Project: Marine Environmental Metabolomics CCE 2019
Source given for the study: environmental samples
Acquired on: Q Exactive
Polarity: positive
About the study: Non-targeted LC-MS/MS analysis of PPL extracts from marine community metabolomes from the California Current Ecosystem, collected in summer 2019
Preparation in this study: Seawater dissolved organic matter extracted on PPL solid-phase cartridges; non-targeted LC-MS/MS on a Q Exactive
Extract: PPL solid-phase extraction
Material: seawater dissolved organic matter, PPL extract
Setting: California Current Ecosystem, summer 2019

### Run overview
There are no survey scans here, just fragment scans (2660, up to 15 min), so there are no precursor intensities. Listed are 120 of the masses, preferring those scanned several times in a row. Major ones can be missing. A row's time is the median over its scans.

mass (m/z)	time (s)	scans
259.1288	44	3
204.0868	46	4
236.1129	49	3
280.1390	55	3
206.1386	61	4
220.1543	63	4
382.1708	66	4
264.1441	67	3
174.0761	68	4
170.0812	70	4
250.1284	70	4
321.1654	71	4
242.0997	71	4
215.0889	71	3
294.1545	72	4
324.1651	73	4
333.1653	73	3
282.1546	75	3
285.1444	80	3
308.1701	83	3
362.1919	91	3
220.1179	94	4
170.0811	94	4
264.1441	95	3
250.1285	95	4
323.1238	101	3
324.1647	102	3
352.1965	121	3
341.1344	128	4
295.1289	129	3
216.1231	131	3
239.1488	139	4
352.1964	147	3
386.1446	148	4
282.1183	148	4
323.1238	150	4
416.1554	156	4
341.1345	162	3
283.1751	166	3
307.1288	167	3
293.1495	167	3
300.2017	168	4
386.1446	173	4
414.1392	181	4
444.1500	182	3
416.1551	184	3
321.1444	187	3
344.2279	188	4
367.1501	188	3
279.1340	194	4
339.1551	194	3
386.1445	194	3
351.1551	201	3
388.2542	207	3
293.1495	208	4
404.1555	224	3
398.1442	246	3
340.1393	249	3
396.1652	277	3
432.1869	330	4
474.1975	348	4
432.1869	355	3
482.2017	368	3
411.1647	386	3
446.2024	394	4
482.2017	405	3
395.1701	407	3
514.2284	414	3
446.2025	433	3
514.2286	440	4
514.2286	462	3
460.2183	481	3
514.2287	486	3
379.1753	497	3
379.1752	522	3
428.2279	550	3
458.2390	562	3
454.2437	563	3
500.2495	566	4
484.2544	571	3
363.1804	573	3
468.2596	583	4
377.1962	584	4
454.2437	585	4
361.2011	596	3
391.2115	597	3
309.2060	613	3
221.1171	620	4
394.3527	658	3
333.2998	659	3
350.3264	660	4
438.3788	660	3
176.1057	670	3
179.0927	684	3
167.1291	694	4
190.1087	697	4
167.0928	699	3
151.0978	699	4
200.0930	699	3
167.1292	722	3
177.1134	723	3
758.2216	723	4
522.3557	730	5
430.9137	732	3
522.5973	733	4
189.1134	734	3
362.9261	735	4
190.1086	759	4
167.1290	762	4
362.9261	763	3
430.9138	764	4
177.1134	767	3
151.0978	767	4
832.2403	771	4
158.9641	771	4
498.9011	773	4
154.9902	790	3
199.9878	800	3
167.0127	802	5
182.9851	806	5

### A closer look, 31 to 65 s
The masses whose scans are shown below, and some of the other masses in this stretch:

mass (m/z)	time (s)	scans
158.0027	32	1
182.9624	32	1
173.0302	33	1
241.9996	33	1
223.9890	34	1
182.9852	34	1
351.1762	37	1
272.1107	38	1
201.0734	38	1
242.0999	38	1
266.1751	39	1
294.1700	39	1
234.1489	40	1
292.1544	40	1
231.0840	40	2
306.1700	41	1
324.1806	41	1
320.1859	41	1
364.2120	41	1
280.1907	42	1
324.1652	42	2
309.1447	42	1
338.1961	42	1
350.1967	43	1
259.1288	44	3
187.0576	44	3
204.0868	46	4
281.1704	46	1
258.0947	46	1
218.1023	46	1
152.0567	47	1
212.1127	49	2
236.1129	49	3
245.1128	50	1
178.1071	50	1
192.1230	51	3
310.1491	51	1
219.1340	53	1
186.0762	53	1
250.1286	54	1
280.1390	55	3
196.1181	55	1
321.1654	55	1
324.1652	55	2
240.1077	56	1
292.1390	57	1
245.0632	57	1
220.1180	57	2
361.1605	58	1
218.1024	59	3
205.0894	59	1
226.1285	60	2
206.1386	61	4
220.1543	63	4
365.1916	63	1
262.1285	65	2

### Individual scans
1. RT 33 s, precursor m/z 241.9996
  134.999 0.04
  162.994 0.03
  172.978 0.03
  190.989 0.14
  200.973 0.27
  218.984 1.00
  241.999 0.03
Likely inorganic or metal-containing ion. Confidence 0.80.

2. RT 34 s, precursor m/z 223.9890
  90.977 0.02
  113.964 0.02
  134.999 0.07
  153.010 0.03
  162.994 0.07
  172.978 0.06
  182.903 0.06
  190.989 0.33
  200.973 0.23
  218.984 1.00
Likely metal adduct ion. Confidence 0.58.

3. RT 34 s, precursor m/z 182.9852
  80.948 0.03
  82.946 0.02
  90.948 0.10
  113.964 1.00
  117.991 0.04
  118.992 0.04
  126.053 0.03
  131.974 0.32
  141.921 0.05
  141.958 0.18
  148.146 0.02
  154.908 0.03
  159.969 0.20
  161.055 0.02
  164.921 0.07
Likely inorganic or metal-containing ion. Confidence 0.80.

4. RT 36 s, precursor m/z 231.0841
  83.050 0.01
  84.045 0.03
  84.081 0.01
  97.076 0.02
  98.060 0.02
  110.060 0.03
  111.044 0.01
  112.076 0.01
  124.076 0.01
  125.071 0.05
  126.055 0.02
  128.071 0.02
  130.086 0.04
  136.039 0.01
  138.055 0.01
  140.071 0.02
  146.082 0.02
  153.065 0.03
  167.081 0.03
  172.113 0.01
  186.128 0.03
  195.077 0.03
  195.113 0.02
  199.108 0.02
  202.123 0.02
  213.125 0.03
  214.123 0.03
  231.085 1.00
Small ions: 140.071 C7H10NO2+, 128.071 C6H10NO2+, 126.055 C6H8NO2+, 125.071 C6H9N2O+, 124.076 C7H10NO+, 112.076 C6H10NO+, 110.060 C6H8NO+, 98.060 C5H8NO+, 97.076 C5H9N2+, 84.081 C5H10N+, 84.045 C4H6NO+. Possible markers: 84.081 (lysine or pipecolate immonium), 84.045 (glutamate or glutamine fragment).

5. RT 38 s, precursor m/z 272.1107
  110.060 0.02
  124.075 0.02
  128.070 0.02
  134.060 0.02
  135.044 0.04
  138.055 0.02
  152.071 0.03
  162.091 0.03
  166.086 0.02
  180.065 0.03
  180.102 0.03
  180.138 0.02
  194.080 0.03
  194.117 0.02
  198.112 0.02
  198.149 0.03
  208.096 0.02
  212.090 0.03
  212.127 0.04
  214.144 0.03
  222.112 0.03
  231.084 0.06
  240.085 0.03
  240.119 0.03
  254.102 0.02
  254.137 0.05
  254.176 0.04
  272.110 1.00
Losses from the precursor: CH4O to 240.085, C2H4O2 to 212.090, CH2O2 + H2O to 208.096, C2H2O3 to 198.112. Small ions: 110.060 C6H8NO+.

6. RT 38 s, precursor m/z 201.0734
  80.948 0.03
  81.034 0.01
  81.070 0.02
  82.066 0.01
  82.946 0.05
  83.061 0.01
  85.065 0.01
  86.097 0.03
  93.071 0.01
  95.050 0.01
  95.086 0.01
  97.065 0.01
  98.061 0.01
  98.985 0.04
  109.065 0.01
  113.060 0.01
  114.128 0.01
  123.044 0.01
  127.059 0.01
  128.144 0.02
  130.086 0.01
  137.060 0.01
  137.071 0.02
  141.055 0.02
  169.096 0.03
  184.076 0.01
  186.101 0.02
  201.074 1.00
Small ions: 137.071 C7H9N2O+, 98.061 C5H8NO+, 85.065 C5H9O+, 83.061 C4H7N2+, 82.066 C5H8N+.

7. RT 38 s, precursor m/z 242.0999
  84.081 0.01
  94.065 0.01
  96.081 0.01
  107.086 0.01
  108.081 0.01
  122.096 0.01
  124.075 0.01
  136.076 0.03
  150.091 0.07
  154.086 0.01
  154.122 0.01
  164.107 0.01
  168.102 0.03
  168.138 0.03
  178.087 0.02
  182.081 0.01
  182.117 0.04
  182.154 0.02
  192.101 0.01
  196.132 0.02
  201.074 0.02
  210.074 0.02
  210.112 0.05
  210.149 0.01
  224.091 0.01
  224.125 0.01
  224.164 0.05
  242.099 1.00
Losses from the precursor: H2O to 224.091, CH4O to 210.074. Small ions: 96.081 C6H10N+, 84.081 C5H10N+.

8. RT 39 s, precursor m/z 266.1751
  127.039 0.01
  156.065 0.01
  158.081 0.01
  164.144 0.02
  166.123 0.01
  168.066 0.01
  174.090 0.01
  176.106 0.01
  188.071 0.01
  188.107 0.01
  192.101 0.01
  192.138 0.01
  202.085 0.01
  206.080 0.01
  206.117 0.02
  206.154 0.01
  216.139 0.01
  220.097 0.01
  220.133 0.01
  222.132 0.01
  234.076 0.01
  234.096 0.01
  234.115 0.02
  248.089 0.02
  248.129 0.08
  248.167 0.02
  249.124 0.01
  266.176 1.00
Best ion formula, uncertain: C15H24NO3+.

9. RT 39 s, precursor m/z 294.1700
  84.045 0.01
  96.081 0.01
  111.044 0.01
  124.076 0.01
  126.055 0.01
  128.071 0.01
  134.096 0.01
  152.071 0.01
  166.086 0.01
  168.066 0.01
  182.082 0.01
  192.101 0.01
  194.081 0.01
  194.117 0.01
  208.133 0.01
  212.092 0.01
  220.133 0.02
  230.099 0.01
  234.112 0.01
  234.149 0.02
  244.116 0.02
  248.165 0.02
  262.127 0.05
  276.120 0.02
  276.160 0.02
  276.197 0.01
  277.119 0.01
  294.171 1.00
Best ion formula, uncertain: C16H24NO4+. Confidence 0.54.
Peak assignments: 294.171 = C16H24NO4+ precursor | 276.160 = C16H22NO3+ (H2O lost) | 248.165 = C15H22NO2+ (CH2O2 lost) | 234.149 = C14H20NO2+ (C2H4O2 lost) | 212.092 = C10H14NO4+ (C6H10 lost) | 194.117 = C11H16NO2+ (C5H8O2 lost) | 194.081 = C10H12NO3+ (C6H12O lost) | 182.082 = C9H12NO3+ (C7H12O lost) | 168.066 = C8H10NO3+ (C8H14O lost) | 166.086 = C9H12NO2+ (C7H12O2 lost) | 152.071 = C8H10NO2+ (C8H14O2 lost) | 134.096 = C9H12N+ (C7H12O4 lost) | 128.071 = C6H10NO2+ (C10H14O2 lost) | 126.055 = C6H8NO2+ (C10H16O2 lost) | 124.076 = C7H10NO+ (C9H14O3 lost) | 111.044 = C6H7O2+ (C10H17NO2 lost) | 96.081 = C6H10N+ (C10H14O4 lost) | 84.045 = C4H6NO+

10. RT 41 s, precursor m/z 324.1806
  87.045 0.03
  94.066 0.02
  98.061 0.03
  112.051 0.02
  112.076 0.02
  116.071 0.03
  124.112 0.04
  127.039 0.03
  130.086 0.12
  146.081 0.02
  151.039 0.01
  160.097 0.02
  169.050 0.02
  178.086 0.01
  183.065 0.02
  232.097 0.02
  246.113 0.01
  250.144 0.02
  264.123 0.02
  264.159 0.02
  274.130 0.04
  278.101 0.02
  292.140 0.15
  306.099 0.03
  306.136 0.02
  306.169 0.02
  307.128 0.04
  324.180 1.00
Best ion formula, uncertain: C17H26NO5+. This scan alone may not settle the call. Confidence 0.80.
Peak assignments: 324.180 = C17H26NO5+ precursor | 264.123 = C14H18NO4+ (C3H8O lost) | 250.144 = C14H20NO3+ (C3H6O2 lost) | 246.113 = C14H16NO3+ | 183.065 = C9H11O4+ (C8H15NO lost) | 178.086 = C10H12NO2+ (C7H14O3 lost) | 169.050 = C8H9O4+ (C9H17NO lost) | 160.097 = C7H14NO3+ (C10H12O2 lost) | 151.039 = C8H7O3+ (C9H19NO2 lost) | 146.081 = C6H12NO3+ (C11H14O2 lost) | 130.086 = C6H12NO2+ (C11H14O3 lost) | 127.039 = C6H7O3+ (C11H19NO2 lost) | 124.112 = C8H14N+ | 116.071 = C5H10NO2+ | 112.076 = C6H10NO+ | 98.061 = C5H8NO+ | 94.066 = C6H8N+ | 87.045 = C4H7O2+

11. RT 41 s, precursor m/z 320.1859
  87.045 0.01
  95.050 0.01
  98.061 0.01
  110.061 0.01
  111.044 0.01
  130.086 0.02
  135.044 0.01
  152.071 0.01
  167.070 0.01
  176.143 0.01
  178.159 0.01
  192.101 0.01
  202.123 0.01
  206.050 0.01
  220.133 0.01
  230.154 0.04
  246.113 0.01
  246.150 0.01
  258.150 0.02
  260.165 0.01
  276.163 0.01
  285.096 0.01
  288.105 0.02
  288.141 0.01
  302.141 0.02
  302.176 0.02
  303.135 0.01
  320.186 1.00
Best ion formula, uncertain: C18H26NO4+. Confidence 0.67.
Peak assignments: 320.186 = C18H26NO4+ precursor | 302.176 = C18H24NO3+ (H2O lost) | 260.165 = C16H22NO2+ (C2H4O2 lost) | 258.150 = C16H20NO2+ (C2H6O2 lost) | 246.150 = C15H20NO2+ (C3H6O2 lost) | 246.113 = C14H16NO3+ (C4H10O lost) | 230.154 = C15H20NO+ (C3H6O3 lost) | 220.133 = C13H18NO2+ (C5H8O2 lost) | 202.123 = C13H16NO+ (C5H10O3 lost) | 178.159 = C12H20N+ (C6H6O4 lost) | 167.070 = C9H11O3+ (C9H15NO lost) | 152.071 = C8H10NO2+ (C10H16O2 lost) | 135.044 = C8H7O2+ (C10H19NO2 lost) | 130.086 = C6H12NO2+ (C12H14O2 lost) | 111.044 = C6H7O2+ | 110.061 = C6H8NO+ | 98.061 = C5H8NO+ | 95.050 = C6H7O+ | 87.045 = C4H7O2+

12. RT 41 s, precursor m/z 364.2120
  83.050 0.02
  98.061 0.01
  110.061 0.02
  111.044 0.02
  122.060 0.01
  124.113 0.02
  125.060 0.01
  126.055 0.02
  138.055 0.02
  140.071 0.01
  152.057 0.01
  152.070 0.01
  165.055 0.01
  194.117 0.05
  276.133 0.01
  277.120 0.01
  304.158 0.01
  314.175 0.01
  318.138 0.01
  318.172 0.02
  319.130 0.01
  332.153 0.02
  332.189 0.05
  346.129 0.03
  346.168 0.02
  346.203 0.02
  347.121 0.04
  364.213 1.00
Best ion formula, uncertain: C20H30NO5+.

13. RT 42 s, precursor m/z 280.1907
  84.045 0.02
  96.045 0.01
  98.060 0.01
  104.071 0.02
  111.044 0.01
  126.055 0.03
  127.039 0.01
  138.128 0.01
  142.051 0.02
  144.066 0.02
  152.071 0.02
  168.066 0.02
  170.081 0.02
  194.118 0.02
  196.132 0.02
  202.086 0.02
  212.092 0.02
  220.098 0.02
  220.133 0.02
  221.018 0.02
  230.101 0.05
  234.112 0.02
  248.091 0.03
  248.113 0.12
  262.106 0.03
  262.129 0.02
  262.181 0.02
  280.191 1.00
Best ion formula, uncertain: C16H26NO3+. Another ion of the same compound would help confirm this.

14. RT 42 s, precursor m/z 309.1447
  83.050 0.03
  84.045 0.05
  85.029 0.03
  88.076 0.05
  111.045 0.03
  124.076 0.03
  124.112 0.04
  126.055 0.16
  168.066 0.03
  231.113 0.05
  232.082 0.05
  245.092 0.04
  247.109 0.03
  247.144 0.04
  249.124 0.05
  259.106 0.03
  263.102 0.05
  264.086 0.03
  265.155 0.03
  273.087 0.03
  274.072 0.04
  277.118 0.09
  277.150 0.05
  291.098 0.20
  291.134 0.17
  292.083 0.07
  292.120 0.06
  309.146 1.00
Ion formula C15H21N2O5+; adduct and structure open. Confidence 0.99.
Peak assignments: 309.146 = C15H21N2O5+ precursor | 291.134 = C15H19N2O4+ (H2O lost) | 265.155 = C14H21N2O3+ (CO2 lost) | 249.124 = C13H17N2O3+ (C2H4O2 lost) | 247.144 = C14H19N2O2+ (CH2O3 lost) | 247.109 = C13H15N2O3+ (C2H6O2 lost) | 245.092 = C13H13N2O3+ | 231.113 = C13H15N2O2+ (C2H6O3 lost) | 168.066 = C8H10NO3+ (C7H11NO2 lost) | 126.055 = C6H8NO2+ (C9H13NO3 lost) | 124.112 = C8H14N+ (C7H7NO5 lost) | 124.076 = C7H10NO+ (C8H11NO4 lost) | 111.045 = C6H7O2+ (C9H14N2O3 lost) | 88.076 = C4H10NO+ | 85.029 = C4H5O2+ | 84.045 = C4H6NO+ | 83.050 = C5H7O+

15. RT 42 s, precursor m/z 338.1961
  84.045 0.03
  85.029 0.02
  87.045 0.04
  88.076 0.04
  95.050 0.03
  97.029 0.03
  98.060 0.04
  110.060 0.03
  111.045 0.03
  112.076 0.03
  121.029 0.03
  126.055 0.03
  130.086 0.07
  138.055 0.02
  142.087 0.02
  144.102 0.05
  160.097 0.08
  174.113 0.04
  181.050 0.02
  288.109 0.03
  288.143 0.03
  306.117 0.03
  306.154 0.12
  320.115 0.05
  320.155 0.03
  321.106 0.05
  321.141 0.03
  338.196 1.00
Best ion formula, uncertain: C18H28NO5+. Another ion of the same compound would help confirm this. Confidence 0.82.
Peak assignments: 338.196 = C18H28NO5+ precursor | 181.050 = C9H9O4+ (C9H19NO lost) | 174.113 = C8H16NO3+ (C10H12O2 lost) | 160.097 = C7H14NO3+ (C11H14O2 lost) | 144.102 = C7H14NO2+ (C11H14O3 lost) | 142.087 = C7H12NO2+ (C11H16O3 lost) | 138.055 = C7H8NO2+ | 130.086 = C6H12NO2+ | 126.055 = C6H8NO2+ | 121.029 = C7H5O2+ | 112.076 = C6H10NO+ | 111.045 = C6H7O2+ | 110.060 = C6H8NO+ | 98.060 = C5H8NO+ | 97.029 = C5H5O2+ | 95.050 = C6H7O+ | 88.076 = C4H10NO+ | 87.045 = C4H7O2+ | 85.029 = C4H5O2+ | 84.045 = C4H6NO+

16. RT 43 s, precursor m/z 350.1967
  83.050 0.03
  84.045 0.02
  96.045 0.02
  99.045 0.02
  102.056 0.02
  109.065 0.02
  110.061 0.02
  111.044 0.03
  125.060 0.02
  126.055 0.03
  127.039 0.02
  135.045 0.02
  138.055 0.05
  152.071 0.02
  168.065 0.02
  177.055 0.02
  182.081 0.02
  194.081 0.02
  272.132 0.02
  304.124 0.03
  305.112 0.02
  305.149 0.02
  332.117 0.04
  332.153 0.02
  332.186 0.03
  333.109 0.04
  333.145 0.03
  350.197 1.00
Best ion formula, uncertain: C19H28NO5+. Confidence 0.57.
Peak assignments: 350.197 = C19H28NO5+ precursor | 332.186 = C19H26NO4+ (H2O lost) | 194.081 = C10H12NO3+ (C9H16O2 lost) | 182.081 = C9H12NO3+ (C10H16O2 lost) | 177.055 = C10H9O3+ (C9H19NO2 lost) | 168.065 = C8H10NO3+ (C11H18O2 lost) | 152.071 = C8H10NO2+ (C11H18O3 lost) | 138.055 = C7H8NO2+ | 135.045 = C8H7O2+ | 127.039 = C6H7O3+ | 126.055 = C6H8NO2+ | 125.060 = C7H9O2+ | 111.044 = C6H7O2+ | 110.061 = C6H8NO+ | 109.065 = C7H9O+ | 102.056 = C4H8NO2+ | 99.045 = C5H7O2+ | 96.045 = C5H6NO+ | 84.045 = C4H6NO+ | 83.050 = C5H7O+

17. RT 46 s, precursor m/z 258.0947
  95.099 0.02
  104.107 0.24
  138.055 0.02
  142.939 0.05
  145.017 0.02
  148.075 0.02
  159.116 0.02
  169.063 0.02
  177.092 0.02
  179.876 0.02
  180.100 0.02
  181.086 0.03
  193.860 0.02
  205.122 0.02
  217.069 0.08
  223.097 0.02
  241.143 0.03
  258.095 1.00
Likely Methyl 2-acetamido-2-deoxy-glucopyranoside, COC1OC(CO)C(O)C(O)C1NC(C)=O or a close isomer (C9H17NO6, [M+Na]+). Confidence 0.72. Class: Organooxygen compounds. Another ion of the same compound would help confirm this.
Peak assignments: 258.095 = C9H17NNaO6+ precursor | 217.069 = C7H14NaO6+ (C2H3N lost) | 180.100 = C8H15NNaO2+ (CH2O4 lost) | 138.055 = C7H8NO2+ | 104.107 = C5H14NO+ (C4H3NaO5 lost)

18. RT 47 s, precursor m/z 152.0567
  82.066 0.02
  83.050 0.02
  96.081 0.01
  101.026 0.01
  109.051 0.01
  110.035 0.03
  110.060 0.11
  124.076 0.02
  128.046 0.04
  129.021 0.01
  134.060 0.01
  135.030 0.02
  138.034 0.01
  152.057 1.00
Ion formula C5H6N5O+; adduct and structure open.

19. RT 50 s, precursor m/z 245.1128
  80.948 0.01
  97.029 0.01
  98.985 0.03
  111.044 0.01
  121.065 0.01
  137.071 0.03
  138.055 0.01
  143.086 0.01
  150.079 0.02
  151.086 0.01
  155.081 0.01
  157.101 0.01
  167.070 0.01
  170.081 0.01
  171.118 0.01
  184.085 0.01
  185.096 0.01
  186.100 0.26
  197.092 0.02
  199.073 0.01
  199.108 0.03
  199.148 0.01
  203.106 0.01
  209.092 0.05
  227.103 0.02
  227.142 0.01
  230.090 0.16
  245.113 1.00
[M+H]+ of C10H16N2O5, probably Palythine, COC1=C(NCC(=O)O)CC(O)(CO)CC1=N. Confidence 0.77. Class: Carboxylic acids and derivatives.
Peak assignments: 245.113 = C10H17N2O5+ precursor | 230.090 = C9H14N2O5+• | 227.103 = C10H15N2O4+ (H2O lost) | 209.092 = C10H13N2O3+ (2 H2O lost) | 199.108 = C9H15N2O3+ (CH2O2 lost) | 197.092 = C9H13N2O3+ (CH4O2 lost) | 151.086 = C8H11N2O+ (C2H6O4 lost) | 137.071 = C7H9N2O+ (C3H8O4 lost)
Candidates for C10H16N2O5 [M+H]+, with the chance of each: Palythine, COC1=C(NCC(=O)O)CC(O)(CO)CC1=N 0.77 | something else 0.23

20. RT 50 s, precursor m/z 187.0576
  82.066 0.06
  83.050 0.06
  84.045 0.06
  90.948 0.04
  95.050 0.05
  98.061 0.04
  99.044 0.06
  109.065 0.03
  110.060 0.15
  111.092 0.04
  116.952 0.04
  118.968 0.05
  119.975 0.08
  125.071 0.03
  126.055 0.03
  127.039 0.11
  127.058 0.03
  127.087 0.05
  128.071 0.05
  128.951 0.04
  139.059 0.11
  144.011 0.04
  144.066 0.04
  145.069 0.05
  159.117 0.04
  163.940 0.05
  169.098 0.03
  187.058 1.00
Best ion formula, uncertain: C6H12NaO5+. This scan alone may not settle the call.

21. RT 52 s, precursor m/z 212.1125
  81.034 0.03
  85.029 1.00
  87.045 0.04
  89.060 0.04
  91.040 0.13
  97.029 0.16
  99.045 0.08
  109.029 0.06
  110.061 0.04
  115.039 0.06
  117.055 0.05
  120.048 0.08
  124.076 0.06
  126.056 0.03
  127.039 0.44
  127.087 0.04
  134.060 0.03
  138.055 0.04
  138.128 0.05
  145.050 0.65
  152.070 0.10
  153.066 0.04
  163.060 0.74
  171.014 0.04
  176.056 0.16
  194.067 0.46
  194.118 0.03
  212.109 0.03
Tentatively Methyl beta-galactoside, COC1OC(CO)C(O)C(O)C1O or a related isomer (C7H14O6, [M+NH4]+). Confidence 0.66.
Peak assignments: 163.060 = C6H11O5+ | 145.050 = C6H9O4+ | 127.039 = C6H7O3+ | 117.055 = C5H9O3+ | 115.039 = C5H7O3+ | 109.029 = C6H5O2+ | 99.045 = C5H7O2+ | 97.029 = C5H5O2+ | 91.040 = C3H7O3+ (C4H11NO3 lost) | 89.060 = C4H9O2+ (C3H9NO4 lost) | 87.045 = C4H7O2+ | 85.029 = C4H5O2+

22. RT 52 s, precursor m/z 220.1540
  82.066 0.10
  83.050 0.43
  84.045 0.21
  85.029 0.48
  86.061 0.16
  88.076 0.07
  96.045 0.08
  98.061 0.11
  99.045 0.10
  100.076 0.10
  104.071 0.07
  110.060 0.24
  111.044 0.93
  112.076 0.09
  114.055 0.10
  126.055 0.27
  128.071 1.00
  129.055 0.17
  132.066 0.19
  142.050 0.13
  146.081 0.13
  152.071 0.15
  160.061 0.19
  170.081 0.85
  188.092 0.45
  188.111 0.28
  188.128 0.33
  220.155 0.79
Ion C10H22NO4+, likely [M+H]+ of C10H21NO4; structure open.

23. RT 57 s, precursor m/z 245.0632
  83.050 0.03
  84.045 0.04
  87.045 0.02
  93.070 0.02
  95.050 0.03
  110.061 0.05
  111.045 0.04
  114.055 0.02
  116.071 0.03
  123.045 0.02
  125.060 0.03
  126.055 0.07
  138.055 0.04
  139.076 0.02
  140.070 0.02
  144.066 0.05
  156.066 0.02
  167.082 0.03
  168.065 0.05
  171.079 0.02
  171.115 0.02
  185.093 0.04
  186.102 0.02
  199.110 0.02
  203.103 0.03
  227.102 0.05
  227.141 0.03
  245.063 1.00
Best ion formula, uncertain: C8H14NaO7+. Another ion of the same compound would help confirm this.

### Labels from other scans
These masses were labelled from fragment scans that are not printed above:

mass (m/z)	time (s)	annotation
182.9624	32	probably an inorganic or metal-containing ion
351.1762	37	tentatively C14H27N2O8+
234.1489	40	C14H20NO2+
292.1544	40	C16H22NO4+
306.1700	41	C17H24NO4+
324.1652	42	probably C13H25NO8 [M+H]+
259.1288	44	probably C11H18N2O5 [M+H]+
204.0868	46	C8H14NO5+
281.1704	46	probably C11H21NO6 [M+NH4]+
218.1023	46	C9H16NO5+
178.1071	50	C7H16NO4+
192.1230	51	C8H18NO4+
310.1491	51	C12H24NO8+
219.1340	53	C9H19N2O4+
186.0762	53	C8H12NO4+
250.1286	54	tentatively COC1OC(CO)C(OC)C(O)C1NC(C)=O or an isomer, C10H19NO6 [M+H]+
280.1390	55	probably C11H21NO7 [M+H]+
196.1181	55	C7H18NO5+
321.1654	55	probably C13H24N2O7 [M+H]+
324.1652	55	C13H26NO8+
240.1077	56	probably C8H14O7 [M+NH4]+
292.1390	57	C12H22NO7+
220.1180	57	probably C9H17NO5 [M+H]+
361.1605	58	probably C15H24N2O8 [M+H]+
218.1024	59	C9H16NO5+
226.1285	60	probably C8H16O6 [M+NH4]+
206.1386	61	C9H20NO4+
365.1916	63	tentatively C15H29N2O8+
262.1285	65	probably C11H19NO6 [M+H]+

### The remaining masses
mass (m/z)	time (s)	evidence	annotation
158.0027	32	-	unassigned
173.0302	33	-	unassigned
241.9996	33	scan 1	probably an inorganic or metal-containing ion
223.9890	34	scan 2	probably a metal adduct ion
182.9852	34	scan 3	probably an inorganic or metal-containing ion
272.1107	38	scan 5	unassigned
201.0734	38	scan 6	unassigned
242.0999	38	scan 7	unassigned
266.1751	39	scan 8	tentatively C15H24NO3+
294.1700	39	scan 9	tentatively C16H24NO4+
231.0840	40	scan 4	unassigned
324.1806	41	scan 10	tentatively C17H26NO5+
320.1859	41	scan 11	tentatively C18H26NO4+
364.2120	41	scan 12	tentatively C20H30NO5+
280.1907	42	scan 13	tentatively C16H26NO3+
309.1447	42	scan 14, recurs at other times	C15H21N2O5+ (perhaps background, or a peak's tail)
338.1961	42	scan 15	tentatively C18H28NO5+
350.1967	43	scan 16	tentatively C19H28NO5+
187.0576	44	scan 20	tentatively C6H12NaO5+
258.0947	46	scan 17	likely Methyl 2-acetamido-2-deoxy-glucopyranoside or an isomer, C9H17NO6 [M+Na]+
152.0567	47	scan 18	probably C5H6N5O+
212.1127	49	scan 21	tentatively Methyl beta-galactoside or an isomer, C7H14O6 [M+NH4]+
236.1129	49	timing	probably [M+H]+ of the molecule that gives 258.0947 (likely Methyl 2-acetamido-2-deoxy-glucopyranoside or an isomer)
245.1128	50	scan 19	likely Palythine, C10H16N2O5 [M+H]+
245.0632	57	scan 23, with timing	probably [M+Na]+ of the molecule that gives 240.1077 (C8H14O7)
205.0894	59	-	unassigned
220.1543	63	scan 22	probably C10H21NO4 [M+H]+

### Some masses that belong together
- At 46 s, 2 masses probably come from one molecule, likely Methyl 2-acetamido-2-deoxy-glucopyranoside or an isomer (C9H17NO6): 258.0947 [M+Na]+ and 236.1129 [M+H]+.
- At 56 s, 2 masses probably come from one molecule, C8H14O7: 240.1077 [M+NH4]+ and 245.0632 [M+Na]+.